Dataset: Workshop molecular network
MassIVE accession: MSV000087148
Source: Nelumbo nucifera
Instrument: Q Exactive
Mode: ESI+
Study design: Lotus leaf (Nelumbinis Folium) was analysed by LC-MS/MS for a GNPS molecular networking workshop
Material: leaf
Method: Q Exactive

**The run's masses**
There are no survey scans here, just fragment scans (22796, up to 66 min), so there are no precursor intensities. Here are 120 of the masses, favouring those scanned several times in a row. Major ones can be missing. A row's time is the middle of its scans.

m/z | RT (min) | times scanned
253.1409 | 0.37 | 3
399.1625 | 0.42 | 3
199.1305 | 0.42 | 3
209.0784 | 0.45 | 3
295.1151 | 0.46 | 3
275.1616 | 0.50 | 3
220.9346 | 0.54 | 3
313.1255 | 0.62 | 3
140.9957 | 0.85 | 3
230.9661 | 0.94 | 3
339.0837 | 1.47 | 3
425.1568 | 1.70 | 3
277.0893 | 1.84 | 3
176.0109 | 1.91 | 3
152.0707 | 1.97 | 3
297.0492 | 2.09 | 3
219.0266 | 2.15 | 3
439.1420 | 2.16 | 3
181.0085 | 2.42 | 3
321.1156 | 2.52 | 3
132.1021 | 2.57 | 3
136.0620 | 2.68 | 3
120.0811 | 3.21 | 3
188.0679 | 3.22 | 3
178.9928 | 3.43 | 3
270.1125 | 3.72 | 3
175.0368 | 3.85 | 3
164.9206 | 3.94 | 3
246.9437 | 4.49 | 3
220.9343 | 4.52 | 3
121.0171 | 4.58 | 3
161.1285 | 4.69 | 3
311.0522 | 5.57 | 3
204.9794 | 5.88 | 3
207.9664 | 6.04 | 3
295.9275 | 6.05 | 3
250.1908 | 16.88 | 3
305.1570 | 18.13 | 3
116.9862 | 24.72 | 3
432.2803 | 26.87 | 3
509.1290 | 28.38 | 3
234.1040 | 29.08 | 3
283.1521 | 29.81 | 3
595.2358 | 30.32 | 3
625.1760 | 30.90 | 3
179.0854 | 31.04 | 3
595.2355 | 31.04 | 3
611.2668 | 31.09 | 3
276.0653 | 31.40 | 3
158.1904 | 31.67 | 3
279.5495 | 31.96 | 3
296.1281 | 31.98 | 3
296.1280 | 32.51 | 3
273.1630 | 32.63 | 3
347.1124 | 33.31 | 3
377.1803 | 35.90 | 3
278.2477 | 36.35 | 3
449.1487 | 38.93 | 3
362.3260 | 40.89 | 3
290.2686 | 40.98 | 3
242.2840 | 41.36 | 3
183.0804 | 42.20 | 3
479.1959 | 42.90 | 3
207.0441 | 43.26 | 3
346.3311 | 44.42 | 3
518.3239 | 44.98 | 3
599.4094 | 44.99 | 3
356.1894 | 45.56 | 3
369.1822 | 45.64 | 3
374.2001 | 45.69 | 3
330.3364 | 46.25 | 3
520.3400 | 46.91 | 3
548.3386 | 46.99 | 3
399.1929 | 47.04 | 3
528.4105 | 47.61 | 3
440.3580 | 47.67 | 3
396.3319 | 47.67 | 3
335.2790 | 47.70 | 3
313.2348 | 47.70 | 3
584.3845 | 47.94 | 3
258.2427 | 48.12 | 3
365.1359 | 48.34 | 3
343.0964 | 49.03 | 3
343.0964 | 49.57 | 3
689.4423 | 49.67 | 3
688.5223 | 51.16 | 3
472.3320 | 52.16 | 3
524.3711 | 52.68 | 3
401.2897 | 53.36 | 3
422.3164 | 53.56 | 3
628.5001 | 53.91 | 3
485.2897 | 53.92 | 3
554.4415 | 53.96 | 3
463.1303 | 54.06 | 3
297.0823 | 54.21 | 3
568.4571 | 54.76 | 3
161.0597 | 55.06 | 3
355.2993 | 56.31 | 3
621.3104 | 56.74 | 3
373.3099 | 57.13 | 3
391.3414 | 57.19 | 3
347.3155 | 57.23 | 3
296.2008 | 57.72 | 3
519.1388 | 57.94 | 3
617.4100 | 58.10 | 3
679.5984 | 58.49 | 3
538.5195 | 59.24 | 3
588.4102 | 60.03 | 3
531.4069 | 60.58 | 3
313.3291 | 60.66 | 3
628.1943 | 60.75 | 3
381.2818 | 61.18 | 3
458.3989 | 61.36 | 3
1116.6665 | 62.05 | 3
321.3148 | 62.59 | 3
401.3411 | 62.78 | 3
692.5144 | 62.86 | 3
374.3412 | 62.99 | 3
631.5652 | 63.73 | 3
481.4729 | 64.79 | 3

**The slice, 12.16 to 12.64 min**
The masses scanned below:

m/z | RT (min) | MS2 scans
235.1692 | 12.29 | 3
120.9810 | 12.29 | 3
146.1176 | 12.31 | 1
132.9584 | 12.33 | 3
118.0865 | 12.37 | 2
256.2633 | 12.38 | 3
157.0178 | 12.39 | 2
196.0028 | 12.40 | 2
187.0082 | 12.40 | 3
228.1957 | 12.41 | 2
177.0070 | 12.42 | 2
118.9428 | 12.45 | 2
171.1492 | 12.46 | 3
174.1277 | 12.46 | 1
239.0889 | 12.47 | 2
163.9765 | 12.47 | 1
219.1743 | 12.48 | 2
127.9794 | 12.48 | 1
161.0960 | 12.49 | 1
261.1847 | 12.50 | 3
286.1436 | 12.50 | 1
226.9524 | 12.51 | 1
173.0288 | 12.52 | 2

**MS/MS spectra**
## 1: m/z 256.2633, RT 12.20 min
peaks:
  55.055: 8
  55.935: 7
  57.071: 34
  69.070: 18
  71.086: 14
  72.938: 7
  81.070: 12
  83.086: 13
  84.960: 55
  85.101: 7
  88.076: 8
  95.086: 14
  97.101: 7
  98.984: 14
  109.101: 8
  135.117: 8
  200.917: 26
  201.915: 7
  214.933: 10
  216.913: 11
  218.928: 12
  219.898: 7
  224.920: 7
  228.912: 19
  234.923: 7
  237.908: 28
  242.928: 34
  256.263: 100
Tentative composition C16H34NO+. Much of the strong signal is not assigned to this ion.

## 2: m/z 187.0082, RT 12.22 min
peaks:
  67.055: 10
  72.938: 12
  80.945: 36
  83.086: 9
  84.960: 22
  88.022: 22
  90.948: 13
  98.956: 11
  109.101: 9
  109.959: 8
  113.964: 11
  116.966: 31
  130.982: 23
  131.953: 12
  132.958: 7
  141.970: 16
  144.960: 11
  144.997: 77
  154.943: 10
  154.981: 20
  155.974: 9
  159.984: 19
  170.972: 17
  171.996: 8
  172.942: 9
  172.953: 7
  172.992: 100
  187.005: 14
Reads as inorganic or metal-containing ion.

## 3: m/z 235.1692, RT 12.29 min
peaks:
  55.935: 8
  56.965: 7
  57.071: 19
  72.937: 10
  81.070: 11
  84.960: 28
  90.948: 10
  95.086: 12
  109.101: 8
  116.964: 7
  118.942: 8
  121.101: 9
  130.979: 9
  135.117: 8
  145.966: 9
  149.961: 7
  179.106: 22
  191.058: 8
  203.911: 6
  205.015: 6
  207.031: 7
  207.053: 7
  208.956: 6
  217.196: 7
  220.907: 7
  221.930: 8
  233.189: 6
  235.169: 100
The ion is C15H23O2+.

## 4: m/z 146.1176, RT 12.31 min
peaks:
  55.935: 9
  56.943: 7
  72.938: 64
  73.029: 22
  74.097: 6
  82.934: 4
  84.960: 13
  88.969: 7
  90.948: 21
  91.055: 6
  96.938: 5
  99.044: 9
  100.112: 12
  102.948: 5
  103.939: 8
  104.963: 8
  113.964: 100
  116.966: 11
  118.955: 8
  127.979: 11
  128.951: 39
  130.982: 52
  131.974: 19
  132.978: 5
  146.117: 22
The ion is C7H16NO2+. Much of the strong signal is not assigned to this ion.

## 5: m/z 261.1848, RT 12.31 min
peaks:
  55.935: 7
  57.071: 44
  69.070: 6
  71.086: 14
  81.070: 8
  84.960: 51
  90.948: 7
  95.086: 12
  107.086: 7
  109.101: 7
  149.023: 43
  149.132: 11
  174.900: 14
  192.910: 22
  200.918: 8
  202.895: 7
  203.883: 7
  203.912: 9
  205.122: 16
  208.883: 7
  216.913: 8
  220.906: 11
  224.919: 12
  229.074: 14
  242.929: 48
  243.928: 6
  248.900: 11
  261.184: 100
Tentative composition C17H25O2+. This spectrum alone may not be enough to confirm it. Much of the strong signal is not assigned to this ion.

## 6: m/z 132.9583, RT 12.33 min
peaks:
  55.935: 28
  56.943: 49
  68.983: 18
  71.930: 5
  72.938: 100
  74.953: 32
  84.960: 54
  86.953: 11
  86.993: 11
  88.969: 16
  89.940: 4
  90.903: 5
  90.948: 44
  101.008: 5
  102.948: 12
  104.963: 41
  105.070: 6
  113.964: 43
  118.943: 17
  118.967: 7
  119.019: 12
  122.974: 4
Reads as inorganic or metal-containing ion.

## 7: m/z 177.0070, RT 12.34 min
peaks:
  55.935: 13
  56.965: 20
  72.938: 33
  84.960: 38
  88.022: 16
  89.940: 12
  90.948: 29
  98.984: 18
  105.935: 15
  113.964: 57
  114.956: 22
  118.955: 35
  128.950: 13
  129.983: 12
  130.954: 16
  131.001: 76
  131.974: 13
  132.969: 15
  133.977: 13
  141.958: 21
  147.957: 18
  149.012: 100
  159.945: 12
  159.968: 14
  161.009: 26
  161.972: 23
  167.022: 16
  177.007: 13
Reads as inorganic or metal-containing ion.

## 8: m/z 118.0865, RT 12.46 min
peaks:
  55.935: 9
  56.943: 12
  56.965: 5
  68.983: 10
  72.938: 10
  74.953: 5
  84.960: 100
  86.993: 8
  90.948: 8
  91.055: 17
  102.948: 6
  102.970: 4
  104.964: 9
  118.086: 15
Tentative composition C5H12NO2+. This spectrum alone may not be enough to confirm it. Much of the strong signal is not assigned to this ion.

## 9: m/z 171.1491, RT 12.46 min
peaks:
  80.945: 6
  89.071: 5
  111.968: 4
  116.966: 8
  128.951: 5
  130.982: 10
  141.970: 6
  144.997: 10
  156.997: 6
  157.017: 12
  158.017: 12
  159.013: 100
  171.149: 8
Tentative composition C9H19N2O+. This spectrum alone may not be enough to confirm it. Much of the strong signal is not assigned to this ion.

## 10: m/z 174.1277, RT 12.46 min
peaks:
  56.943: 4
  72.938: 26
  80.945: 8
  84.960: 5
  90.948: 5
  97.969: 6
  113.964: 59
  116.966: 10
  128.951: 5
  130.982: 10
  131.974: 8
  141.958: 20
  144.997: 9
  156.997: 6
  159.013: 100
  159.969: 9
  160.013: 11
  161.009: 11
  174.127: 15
Tentative composition C12H16N+. This spectrum alone may not be enough to confirm it. Much of the strong signal is not assigned to this ion.

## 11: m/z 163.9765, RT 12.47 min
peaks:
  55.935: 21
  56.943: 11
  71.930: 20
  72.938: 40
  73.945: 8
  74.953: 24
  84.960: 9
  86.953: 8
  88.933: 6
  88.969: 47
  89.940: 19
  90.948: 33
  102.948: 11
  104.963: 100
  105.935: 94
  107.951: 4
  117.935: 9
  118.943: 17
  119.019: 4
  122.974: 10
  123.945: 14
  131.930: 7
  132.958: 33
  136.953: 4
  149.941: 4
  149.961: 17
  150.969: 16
Reads as inorganic or metal-containing ion.

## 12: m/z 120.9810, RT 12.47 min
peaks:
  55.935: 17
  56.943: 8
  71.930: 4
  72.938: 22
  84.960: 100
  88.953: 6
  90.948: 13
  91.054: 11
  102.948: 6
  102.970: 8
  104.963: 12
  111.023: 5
Reads as inorganic or metal-containing ion.

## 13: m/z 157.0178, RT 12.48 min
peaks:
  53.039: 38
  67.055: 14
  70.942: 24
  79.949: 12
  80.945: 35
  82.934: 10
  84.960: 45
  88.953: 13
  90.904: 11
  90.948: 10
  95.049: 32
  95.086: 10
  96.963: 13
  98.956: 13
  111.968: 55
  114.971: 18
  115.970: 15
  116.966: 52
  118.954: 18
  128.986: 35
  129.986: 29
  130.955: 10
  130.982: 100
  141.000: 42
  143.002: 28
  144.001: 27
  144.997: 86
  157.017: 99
Reads as inorganic or metal-containing ion.

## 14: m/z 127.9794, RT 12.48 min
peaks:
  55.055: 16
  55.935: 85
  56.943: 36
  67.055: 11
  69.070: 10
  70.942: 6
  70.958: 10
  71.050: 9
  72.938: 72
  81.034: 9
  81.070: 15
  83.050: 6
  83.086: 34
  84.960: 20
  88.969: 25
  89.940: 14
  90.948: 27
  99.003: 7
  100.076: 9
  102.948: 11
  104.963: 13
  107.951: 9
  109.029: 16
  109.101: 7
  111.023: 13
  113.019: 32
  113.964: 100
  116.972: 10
Likely iron adduct ion: FeC3H6NO+.

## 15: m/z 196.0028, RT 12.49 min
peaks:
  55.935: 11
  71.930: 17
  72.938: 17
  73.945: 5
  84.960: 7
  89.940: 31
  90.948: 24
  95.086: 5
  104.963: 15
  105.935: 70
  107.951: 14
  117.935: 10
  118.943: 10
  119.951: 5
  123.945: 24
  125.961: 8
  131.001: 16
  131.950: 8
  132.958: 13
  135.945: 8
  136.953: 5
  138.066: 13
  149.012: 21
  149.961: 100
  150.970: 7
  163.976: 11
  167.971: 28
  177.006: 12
Reads as inorganic or metal-containing ion.

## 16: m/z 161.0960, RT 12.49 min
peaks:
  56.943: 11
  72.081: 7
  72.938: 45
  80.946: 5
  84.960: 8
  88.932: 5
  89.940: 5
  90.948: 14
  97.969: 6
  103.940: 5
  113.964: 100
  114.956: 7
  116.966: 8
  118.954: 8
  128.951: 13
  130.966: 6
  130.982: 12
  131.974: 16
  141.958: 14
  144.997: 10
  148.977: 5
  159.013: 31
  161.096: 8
Tentative composition C11H13O+. Possibly formed in the source. Much of the strong signal is not assigned to this ion.

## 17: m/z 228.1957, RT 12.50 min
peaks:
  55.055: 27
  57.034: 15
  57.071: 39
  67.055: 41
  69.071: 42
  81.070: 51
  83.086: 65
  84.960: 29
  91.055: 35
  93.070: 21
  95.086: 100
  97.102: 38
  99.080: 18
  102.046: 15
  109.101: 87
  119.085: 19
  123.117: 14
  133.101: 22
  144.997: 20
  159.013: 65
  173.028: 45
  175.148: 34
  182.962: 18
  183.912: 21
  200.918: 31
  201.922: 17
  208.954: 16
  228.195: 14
Ion C13H26NO2+, likely [M+NH4]+ of C13H22O2; structure open.
Peak formulas, by exact mass:
- 55.055 C4H7+
- 57.034 C3H5O+
- 57.071 C4H9+
- 67.055 C5H7+
- 69.071 C5H9+
- 81.070 C6H9+
- 83.086 C6H11+
- 91.055 C7H7+
- 93.070 C7H9+
- 95.086 C7H11+
- 97.102 C7H13+
- 99.080 C6H11O+
- 109.101 C8H13+
- 119.085 C9H11+
- 123.117 C9H15+
- 133.101 C10H13+
- 175.148 C13H19+ (loss of 2 H2O + NH3)
- 228.195 precursor

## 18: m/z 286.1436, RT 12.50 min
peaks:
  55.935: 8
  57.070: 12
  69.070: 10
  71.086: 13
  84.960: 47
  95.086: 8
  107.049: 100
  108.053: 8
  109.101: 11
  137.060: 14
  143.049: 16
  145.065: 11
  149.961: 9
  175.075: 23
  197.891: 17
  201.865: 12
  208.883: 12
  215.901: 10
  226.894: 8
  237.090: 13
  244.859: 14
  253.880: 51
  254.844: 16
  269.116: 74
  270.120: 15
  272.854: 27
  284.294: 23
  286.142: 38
The ion is C17H20NO3+.

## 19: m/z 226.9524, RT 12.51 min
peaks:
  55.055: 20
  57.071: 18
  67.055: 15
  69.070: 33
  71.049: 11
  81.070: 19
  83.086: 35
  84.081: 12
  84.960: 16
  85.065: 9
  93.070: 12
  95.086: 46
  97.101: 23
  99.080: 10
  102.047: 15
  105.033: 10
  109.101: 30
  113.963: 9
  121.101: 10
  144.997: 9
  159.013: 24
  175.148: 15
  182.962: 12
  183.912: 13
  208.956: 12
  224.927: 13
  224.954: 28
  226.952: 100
Precursor loses CO2 to 182.962.

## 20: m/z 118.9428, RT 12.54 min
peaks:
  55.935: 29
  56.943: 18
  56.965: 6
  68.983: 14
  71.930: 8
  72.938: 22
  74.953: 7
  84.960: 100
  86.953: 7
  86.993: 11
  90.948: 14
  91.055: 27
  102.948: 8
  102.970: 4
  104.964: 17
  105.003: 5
Reads as inorganic or metal-containing ion.

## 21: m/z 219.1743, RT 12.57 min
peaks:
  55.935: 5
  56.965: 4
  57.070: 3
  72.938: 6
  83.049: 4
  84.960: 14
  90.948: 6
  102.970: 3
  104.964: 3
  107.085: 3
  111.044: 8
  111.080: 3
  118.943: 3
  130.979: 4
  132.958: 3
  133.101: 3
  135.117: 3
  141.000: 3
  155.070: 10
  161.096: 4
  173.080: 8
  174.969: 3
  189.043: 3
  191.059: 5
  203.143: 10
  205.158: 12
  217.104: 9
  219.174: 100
The ion is C15H23O+.

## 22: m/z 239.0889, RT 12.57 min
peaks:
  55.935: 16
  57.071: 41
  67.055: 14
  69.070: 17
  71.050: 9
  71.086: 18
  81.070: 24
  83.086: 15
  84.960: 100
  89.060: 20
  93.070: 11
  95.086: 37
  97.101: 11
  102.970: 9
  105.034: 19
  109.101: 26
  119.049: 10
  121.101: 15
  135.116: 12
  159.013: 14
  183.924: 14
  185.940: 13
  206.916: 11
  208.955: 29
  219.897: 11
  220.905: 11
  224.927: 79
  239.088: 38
Tentative composition C10H16NaO5+. This spectrum alone may not be enough to confirm it.

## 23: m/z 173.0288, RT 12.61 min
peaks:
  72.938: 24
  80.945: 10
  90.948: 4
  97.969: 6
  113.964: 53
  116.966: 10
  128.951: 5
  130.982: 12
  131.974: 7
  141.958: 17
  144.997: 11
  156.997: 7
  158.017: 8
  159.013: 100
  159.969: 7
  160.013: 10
Reads as inorganic or metal-containing ion.

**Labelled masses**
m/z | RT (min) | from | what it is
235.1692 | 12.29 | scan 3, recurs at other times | probably C15H23O2+ (perhaps background, or a peak's tail)
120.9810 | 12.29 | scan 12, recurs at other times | probably an inorganic or metal-containing ion (perhaps background, or a peak's tail)
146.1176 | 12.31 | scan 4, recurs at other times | probably C7H16NO2+ (the spectrum may be mixed) (perhaps background, or a peak's tail)
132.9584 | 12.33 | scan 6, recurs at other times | probably an inorganic or metal-containing ion (perhaps background, or a peak's tail)
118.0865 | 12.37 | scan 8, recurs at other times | tentatively C5H12NO2+ (the spectrum may be mixed) (perhaps background, or a peak's tail)
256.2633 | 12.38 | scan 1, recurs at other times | tentatively C16H34NO+ (the spectrum may be mixed) (perhaps background, or a peak's tail)
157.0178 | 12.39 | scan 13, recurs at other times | probably an inorganic or metal-containing ion (perhaps background, or a peak's tail)
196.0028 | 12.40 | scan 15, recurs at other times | probably an inorganic or metal-containing ion (perhaps background, or a peak's tail)
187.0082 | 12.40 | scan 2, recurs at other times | probably an inorganic or metal-containing ion (perhaps background, or a peak's tail)
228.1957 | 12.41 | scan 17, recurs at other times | probably C13H22O2 [M+NH4]+ (perhaps background, or a peak's tail)
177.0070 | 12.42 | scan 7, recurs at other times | probably an inorganic or metal-containing ion (perhaps background, or a peak's tail)
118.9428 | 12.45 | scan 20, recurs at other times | probably an inorganic or metal-containing ion (perhaps background, or a peak's tail)
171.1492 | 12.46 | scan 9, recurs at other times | tentatively C9H19N2O+ (the spectrum may be mixed) (perhaps background, or a peak's tail)
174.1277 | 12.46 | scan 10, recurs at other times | tentatively C12H16N+ (the spectrum may be mixed) (perhaps background, or a peak's tail)
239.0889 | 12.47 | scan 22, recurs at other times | tentatively C10H16NaO5+ (perhaps background, or a peak's tail)
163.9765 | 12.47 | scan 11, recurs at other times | probably an inorganic or metal-containing ion (perhaps background, or a peak's tail)
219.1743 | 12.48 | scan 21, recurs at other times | probably C15H23O+ (perhaps background, or a peak's tail)
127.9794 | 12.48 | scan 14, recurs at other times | probably an iron adduct ion (perhaps background, or a peak's tail)
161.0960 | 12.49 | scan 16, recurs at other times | tentatively C11H13O+ (the spectrum may be mixed) (perhaps background, or a peak's tail)
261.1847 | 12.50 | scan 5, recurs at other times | tentatively C17H25O2+ (the spectrum may be mixed) (perhaps background, or a peak's tail)
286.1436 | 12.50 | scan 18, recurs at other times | probably C17H20NO3+ (perhaps background, or a peak's tail)
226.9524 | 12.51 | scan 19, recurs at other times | no label (perhaps background, or a peak's tail)
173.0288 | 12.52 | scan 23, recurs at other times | probably an inorganic or metal-containing ion (perhaps background, or a peak's tail)